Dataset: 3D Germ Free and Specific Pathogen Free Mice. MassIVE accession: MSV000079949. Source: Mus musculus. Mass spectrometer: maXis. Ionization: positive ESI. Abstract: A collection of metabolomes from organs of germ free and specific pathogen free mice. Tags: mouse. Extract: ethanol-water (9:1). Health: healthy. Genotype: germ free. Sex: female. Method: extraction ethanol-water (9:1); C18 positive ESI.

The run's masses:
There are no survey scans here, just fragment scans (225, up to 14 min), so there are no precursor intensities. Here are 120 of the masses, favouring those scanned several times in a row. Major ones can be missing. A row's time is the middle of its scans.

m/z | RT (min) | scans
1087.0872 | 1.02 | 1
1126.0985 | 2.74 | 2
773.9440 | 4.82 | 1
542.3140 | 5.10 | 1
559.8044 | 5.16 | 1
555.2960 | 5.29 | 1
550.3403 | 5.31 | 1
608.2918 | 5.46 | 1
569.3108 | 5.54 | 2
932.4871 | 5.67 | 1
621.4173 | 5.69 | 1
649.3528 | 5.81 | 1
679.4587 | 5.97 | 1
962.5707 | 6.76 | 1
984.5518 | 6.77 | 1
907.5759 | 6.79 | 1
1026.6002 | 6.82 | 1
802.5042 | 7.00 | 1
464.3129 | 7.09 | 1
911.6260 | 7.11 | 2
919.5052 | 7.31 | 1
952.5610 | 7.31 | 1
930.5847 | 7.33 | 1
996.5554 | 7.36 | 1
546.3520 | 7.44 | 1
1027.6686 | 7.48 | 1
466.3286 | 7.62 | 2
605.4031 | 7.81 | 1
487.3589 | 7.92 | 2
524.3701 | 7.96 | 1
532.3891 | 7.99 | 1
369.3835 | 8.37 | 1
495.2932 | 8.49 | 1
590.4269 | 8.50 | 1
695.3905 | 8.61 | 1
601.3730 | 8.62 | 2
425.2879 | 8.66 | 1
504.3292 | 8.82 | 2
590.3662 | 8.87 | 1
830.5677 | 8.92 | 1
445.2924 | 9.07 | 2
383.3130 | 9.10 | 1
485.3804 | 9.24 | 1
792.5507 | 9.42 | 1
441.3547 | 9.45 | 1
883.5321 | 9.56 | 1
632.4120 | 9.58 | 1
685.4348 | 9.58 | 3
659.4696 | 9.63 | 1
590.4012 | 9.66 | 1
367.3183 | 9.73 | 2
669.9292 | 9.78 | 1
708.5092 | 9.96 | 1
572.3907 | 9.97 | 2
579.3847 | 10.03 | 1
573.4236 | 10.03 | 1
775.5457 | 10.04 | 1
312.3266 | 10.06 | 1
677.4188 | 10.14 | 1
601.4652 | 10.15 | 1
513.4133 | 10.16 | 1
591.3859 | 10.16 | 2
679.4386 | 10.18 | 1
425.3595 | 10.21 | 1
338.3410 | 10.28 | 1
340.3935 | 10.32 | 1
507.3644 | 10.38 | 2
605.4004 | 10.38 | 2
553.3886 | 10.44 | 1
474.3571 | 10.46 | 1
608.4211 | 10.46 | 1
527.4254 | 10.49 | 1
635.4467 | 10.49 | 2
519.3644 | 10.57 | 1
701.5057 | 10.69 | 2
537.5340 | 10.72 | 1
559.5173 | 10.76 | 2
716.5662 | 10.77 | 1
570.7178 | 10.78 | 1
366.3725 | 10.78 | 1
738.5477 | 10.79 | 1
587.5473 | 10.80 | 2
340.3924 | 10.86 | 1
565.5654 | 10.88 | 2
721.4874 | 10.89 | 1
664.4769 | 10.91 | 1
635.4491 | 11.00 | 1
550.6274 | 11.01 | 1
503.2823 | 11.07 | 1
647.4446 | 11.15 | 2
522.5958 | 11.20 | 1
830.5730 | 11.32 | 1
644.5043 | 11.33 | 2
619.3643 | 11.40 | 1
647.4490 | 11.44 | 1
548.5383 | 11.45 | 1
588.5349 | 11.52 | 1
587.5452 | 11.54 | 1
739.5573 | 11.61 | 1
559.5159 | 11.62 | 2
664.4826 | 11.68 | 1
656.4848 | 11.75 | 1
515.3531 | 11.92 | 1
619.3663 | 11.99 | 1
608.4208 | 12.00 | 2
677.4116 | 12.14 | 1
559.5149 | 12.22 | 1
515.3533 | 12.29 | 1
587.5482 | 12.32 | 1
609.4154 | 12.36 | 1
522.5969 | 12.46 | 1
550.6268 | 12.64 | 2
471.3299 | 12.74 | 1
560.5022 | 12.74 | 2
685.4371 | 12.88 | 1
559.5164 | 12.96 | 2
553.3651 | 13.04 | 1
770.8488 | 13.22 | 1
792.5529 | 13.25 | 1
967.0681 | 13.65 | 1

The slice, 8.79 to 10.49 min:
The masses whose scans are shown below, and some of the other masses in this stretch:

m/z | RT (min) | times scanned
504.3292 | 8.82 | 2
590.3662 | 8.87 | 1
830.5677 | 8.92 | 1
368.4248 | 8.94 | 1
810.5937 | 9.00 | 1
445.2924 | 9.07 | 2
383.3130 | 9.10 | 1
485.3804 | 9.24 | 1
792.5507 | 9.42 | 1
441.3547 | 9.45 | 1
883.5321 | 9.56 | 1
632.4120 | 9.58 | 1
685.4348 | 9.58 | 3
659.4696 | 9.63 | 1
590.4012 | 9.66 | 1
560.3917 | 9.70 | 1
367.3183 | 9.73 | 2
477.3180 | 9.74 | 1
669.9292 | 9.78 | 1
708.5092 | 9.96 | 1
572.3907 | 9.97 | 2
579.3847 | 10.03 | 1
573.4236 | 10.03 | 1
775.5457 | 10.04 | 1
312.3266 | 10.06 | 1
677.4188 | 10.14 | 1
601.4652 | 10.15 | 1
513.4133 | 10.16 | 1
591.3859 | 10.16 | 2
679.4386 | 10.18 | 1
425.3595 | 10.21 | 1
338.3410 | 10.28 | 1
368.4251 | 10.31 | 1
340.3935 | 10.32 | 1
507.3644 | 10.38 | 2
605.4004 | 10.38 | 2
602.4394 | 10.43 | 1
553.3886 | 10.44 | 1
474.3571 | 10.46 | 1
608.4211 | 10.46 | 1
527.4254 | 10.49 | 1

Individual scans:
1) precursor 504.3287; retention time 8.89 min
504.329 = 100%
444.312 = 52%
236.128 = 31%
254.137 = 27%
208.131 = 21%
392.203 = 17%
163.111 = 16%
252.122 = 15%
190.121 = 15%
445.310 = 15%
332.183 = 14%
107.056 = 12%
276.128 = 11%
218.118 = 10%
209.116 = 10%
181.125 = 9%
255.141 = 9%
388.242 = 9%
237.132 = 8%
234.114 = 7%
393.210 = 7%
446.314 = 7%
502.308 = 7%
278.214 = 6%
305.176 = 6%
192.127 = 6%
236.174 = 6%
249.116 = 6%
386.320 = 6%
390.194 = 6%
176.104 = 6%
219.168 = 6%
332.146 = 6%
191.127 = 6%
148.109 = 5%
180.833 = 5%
Ion formula probably C27H47NNaO6+.
Annotated peaks:
504.329 C27H47NNaO6+ precursor
444.312 C27H42NO4+
393.210 C19H32NNaO6+•
392.203 C19H31NNaO6+ (C8H16 lost)
386.320 C26H42O2+•
332.183 C17H27NNaO4+ (C10H20O2 lost)
332.146 C16H23NNaO5+ (C11H24O lost)
305.176 C18H25O4+
254.137 C11H21NNaO4+
236.128 C13H18NO3+
234.114 C13H16NO3+
218.118 C13H16NO2+
209.116 C10H18NaO3+
208.131 C10H19NNaO2+
190.121 C10H17NNaO+
176.104 C9H15NNaO+
163.111 C11H15O+
148.109 C8H15NNa+

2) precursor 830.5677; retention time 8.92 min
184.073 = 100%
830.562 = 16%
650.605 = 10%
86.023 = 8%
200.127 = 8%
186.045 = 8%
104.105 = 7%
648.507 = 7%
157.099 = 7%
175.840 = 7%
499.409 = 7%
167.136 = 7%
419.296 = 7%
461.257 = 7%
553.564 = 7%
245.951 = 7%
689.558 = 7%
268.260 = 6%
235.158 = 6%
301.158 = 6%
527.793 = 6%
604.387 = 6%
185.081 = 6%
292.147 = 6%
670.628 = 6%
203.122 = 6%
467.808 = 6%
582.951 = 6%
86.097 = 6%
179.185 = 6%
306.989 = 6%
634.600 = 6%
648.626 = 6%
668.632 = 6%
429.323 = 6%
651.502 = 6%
Level 3: PC 40:8 | C48H80NO8P | [M+H]+. Sum composition; the individual chains are not resolved.
Annotated peaks:
830.562 C48H81NO8P+ precursor
419.296 C29H39O2+
301.158 C22H21O+
200.127 C10H18NO3+
185.081 C9H13O4+
184.073 C5H15NO4P+
86.097 C5H12N+
86.023 C3H4NO2+

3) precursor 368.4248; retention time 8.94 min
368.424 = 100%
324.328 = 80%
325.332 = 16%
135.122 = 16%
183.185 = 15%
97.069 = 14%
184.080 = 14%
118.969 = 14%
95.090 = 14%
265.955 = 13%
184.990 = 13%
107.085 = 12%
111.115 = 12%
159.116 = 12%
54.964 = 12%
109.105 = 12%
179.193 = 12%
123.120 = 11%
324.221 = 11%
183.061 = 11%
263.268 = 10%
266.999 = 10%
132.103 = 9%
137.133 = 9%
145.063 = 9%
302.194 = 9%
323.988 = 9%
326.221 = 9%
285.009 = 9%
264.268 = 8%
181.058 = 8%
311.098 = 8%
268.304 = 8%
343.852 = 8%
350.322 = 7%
Ion formula probably C25H54N+. A better scan would help confirm this. Much of the strong signal is not assigned to this ion.

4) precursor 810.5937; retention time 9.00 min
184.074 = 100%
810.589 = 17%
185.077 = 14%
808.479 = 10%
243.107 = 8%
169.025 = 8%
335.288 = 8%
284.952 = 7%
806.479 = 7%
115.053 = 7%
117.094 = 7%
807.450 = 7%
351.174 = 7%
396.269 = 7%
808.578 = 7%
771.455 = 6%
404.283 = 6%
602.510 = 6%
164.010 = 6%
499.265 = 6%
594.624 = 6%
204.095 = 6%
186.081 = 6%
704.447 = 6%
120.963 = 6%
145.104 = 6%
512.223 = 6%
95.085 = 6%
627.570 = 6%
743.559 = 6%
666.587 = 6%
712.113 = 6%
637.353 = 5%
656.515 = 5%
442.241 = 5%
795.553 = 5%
Ion formula C44H86NNaO8P+; adduct and structure open. Class: Glycerophospholipids. This ion alone may not settle the call.
Annotated peaks:
810.589 C44H86NNaO8P+ precursor
656.515 C41H71NO3P+
602.510 C36H69NNaO4+
115.053 C9H7+
95.085 C7H11+

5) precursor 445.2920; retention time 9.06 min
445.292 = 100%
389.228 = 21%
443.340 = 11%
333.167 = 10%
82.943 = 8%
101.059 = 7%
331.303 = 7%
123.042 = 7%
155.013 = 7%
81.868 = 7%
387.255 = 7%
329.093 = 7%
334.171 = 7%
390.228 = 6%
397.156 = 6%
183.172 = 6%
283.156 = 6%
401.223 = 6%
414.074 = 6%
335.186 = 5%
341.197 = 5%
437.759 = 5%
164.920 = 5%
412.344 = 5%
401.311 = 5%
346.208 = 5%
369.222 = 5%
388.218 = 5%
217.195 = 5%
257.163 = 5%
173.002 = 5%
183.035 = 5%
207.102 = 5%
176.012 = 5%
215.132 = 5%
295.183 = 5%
Ion formula probably C25H42NaO5+. This ion alone may not settle the call.

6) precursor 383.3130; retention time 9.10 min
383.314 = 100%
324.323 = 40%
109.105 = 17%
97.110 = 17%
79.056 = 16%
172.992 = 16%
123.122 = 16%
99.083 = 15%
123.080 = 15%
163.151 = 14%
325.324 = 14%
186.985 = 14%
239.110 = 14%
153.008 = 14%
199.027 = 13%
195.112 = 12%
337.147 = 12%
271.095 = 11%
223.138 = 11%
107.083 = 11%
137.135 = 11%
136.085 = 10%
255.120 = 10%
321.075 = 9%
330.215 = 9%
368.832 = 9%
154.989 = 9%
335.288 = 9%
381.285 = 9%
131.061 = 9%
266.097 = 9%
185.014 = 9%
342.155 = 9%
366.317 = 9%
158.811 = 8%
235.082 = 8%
By mass alone: 131.061 C8H7N2+.

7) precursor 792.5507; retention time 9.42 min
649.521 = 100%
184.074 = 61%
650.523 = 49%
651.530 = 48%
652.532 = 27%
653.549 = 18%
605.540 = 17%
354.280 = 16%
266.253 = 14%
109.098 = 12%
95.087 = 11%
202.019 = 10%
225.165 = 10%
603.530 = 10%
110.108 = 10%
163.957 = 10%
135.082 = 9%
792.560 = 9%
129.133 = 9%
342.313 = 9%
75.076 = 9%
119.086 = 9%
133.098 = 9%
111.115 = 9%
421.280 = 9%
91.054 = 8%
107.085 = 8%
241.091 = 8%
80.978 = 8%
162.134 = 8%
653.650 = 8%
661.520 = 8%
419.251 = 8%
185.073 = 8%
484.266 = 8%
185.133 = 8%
Ion formula probably C45H79NO8P+. Class: Glycerophospholipids.
Annotated peaks:
792.560 C45H79NO8P+ precursor
653.549 C43H73O4+ (C2H6NO4P lost)
652.532 C42H70NO4+ (C3H9O4P lost)
649.521 C43H69O4+
354.280 C24H36NO+
225.165 C17H21+
185.133 C14H17+
184.074 C5H15NO4P+
119.086 C9H11+
107.085 C8H11+
91.054 C7H7+

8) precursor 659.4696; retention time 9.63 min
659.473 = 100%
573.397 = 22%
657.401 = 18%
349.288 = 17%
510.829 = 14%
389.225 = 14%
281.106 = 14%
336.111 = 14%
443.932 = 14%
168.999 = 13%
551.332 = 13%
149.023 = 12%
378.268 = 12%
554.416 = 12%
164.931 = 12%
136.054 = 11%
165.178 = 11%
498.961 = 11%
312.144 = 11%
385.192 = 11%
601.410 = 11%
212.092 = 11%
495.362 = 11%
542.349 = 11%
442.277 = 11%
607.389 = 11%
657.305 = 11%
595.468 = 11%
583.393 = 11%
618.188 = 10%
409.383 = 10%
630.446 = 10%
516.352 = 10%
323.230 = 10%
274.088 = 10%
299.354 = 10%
Ion formula probably C34H68NaO10+. This ion alone may not settle the call. Much of the strong signal is not assigned to this ion.

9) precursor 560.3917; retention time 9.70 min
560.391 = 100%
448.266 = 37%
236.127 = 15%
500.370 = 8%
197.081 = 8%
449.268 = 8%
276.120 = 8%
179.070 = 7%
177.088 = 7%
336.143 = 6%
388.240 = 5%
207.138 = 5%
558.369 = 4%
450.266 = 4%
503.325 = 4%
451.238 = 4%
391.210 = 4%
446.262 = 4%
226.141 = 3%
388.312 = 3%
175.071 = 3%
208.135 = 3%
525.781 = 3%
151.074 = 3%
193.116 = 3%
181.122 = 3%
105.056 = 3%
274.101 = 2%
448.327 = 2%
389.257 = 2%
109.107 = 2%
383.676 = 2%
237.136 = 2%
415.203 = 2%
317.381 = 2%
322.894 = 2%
Ion formula probably C31H55NNaO6+. A better scan would help confirm this.
Annotated peaks:
560.391 C31H55NNaO6+ precursor
500.370 C29H51NNaO4+ (C2H4O2 lost)
448.266 C23H39NNaO6+ (C8H16 lost)
391.210 C20H32NaO6+ (C11H23N lost)
336.143 C15H23NNaO6+
276.120 C13H19NNaO4+
236.127 C13H18NO3+
226.141 C10H21NNaO3+
207.138 C13H19O2+
197.081 C10H13O4+
181.122 C11H17O2+
179.070 C10H11O3+
177.088 C9H14NaO2+
105.056 C4H9O3+

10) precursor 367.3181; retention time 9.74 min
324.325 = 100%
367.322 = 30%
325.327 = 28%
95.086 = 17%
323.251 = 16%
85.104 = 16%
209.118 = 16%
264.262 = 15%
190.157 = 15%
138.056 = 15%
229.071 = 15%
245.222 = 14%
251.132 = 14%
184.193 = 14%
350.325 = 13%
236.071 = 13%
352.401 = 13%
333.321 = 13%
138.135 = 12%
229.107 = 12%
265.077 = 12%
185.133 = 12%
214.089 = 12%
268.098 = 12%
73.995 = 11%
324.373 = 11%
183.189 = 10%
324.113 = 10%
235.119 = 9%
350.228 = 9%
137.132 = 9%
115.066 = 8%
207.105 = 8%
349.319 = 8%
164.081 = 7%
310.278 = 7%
By mass alone: 138.056 C7H8NO2+, 137.132 C10H17+, 95.086 C7H11+.

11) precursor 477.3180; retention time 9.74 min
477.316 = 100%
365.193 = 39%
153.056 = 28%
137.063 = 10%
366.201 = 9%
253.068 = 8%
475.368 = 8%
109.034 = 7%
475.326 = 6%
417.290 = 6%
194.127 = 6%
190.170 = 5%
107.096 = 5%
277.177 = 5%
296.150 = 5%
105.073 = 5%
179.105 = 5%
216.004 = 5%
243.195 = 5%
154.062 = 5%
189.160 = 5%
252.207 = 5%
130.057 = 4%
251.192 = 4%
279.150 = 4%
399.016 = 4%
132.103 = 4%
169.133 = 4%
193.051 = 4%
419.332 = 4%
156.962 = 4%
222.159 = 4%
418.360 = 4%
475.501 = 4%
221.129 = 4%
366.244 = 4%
By mass alone: 132.103 C6H14NO2+.

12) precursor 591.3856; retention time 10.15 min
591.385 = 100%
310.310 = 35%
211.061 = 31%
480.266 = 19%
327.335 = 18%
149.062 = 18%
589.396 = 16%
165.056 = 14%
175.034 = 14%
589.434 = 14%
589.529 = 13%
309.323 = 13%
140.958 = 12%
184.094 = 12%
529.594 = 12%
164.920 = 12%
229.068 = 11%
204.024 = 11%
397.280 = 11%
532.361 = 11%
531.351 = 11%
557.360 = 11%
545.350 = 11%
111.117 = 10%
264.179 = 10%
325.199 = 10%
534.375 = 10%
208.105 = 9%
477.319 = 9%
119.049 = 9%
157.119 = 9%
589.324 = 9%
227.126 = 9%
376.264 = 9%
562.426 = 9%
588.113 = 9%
Ion formula probably C34H55O8+. A better scan would help confirm this. Much of the strong signal is not assigned to this ion.

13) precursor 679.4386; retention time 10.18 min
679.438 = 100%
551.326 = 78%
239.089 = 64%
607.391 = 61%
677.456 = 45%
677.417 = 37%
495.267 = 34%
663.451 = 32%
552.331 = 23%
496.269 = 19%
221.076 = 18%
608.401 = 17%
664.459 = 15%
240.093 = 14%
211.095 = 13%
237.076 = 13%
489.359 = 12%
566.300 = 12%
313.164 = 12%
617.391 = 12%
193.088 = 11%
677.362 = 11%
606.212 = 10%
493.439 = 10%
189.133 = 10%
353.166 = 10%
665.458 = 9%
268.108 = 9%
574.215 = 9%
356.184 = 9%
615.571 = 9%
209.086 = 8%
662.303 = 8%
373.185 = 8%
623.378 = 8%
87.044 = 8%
Losses from the precursor: C4H8 to 623.378. By mass alone: 87.044 C4H7O2+.

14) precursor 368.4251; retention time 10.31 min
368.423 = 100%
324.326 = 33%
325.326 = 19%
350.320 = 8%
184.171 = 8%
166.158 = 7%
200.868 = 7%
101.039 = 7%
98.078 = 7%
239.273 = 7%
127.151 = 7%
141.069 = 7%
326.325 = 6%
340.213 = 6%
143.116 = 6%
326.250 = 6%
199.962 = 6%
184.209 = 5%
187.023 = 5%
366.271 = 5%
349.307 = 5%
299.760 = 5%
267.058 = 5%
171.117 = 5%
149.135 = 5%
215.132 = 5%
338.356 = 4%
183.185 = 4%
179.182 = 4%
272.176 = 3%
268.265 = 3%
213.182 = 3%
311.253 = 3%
Ion formula probably C25H54N+.

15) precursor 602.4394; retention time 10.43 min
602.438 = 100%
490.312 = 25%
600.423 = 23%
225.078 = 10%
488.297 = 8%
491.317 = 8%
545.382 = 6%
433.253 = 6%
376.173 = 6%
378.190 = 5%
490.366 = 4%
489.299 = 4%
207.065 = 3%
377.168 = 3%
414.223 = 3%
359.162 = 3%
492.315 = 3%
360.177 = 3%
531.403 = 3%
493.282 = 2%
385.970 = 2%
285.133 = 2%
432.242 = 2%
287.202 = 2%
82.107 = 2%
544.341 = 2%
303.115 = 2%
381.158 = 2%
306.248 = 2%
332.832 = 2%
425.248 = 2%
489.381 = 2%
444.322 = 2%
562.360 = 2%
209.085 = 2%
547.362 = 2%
Ion formula probably C34H61NNaO6+. A better scan would help confirm this.
Annotated peaks:
602.438 C34H61NNaO6+ precursor
545.382 C31H54NaO6+ (C3H7N lost)
490.312 C26H45NNaO6+ (C8H16 lost)
488.297 C26H43NNaO6+ (C8H18 lost)
378.190 C18H29NNaO6+
376.173 C18H27NNaO6+
360.177 C18H27NNaO5+
287.202 C19H27O2+
285.133 C14H21O6+
207.065 C11H11O4+

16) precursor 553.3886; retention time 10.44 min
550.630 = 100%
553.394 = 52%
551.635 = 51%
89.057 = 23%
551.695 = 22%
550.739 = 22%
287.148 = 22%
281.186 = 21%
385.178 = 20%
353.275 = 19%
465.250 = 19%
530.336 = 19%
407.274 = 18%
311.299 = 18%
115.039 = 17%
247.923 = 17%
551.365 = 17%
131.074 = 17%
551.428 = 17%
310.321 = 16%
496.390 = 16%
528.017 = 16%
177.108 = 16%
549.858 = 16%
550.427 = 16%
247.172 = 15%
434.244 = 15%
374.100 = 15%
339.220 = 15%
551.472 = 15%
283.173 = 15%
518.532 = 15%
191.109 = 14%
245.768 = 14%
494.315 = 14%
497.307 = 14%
Losses from the precursor: C3H9N to 494.315. By mass alone: 115.039 C5H7O3+.

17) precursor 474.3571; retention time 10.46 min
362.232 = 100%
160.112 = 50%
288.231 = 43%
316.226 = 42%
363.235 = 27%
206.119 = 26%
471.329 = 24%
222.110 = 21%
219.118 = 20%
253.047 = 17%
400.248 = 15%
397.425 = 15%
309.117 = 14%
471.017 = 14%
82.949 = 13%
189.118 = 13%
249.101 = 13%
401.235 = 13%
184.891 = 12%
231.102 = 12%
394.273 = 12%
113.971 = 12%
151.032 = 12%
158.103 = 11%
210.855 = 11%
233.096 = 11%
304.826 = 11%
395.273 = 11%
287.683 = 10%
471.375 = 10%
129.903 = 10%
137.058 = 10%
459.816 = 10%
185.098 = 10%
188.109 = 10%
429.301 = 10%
Ion formula probably C29H48NO4+.
Annotated peaks:
429.301 C27H41O4+ (C2H7N lost)
394.273 C26H36NO2+
362.232 C21H32NO4+ (C8H16 lost)
316.226 C20H30NO2+ (C9H18O2 lost)
288.231 C19H30NO+ (C10H18O3 lost)
249.101 C13H15NO4+•
233.096 C17H13O+
231.102 C14H15O3+
219.118 C17H15+
206.119 C12H16NO2+
160.112 C11H14N+

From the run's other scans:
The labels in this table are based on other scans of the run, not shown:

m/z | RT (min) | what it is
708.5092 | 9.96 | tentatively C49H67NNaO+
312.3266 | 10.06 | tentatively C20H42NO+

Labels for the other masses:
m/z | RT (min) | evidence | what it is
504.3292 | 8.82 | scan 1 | tentatively C27H47NNaO6+
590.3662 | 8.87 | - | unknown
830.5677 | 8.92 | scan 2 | PC 40:8, C48H80NO8P [M+H]+
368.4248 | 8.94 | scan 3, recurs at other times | tentatively C25H54N+ (the spectrum may be mixed) (perhaps background, or a peak's tail)
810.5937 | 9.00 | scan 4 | probably C44H86NNaO8P+
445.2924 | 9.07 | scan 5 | tentatively C25H42NaO5+
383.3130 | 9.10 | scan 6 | unknown
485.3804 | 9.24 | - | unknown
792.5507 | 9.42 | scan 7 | tentatively C45H79NO8P+
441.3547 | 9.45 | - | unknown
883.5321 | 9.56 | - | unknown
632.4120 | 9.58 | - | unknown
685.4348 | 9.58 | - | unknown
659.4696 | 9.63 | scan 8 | tentatively C34H68NaO10+ (the spectrum may be mixed)
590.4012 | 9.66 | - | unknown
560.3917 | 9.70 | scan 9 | tentatively C31H55NNaO6+
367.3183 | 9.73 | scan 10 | unknown
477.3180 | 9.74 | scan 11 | unknown
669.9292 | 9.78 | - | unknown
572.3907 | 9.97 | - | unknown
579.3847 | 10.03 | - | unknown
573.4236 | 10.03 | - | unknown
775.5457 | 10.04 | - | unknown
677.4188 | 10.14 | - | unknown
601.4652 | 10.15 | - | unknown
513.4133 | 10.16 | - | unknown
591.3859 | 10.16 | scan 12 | tentatively C34H55O8+ (the spectrum may be mixed)
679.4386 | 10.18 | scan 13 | unknown
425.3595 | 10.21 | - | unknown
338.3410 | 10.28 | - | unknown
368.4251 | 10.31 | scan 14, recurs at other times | tentatively C25H54N+ (perhaps background, or a peak's tail)
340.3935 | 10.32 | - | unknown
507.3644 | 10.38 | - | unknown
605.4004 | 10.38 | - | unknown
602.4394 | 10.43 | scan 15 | tentatively C34H61NNaO6+
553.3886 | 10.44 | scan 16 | unknown
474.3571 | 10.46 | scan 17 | tentatively C29H48NO4+
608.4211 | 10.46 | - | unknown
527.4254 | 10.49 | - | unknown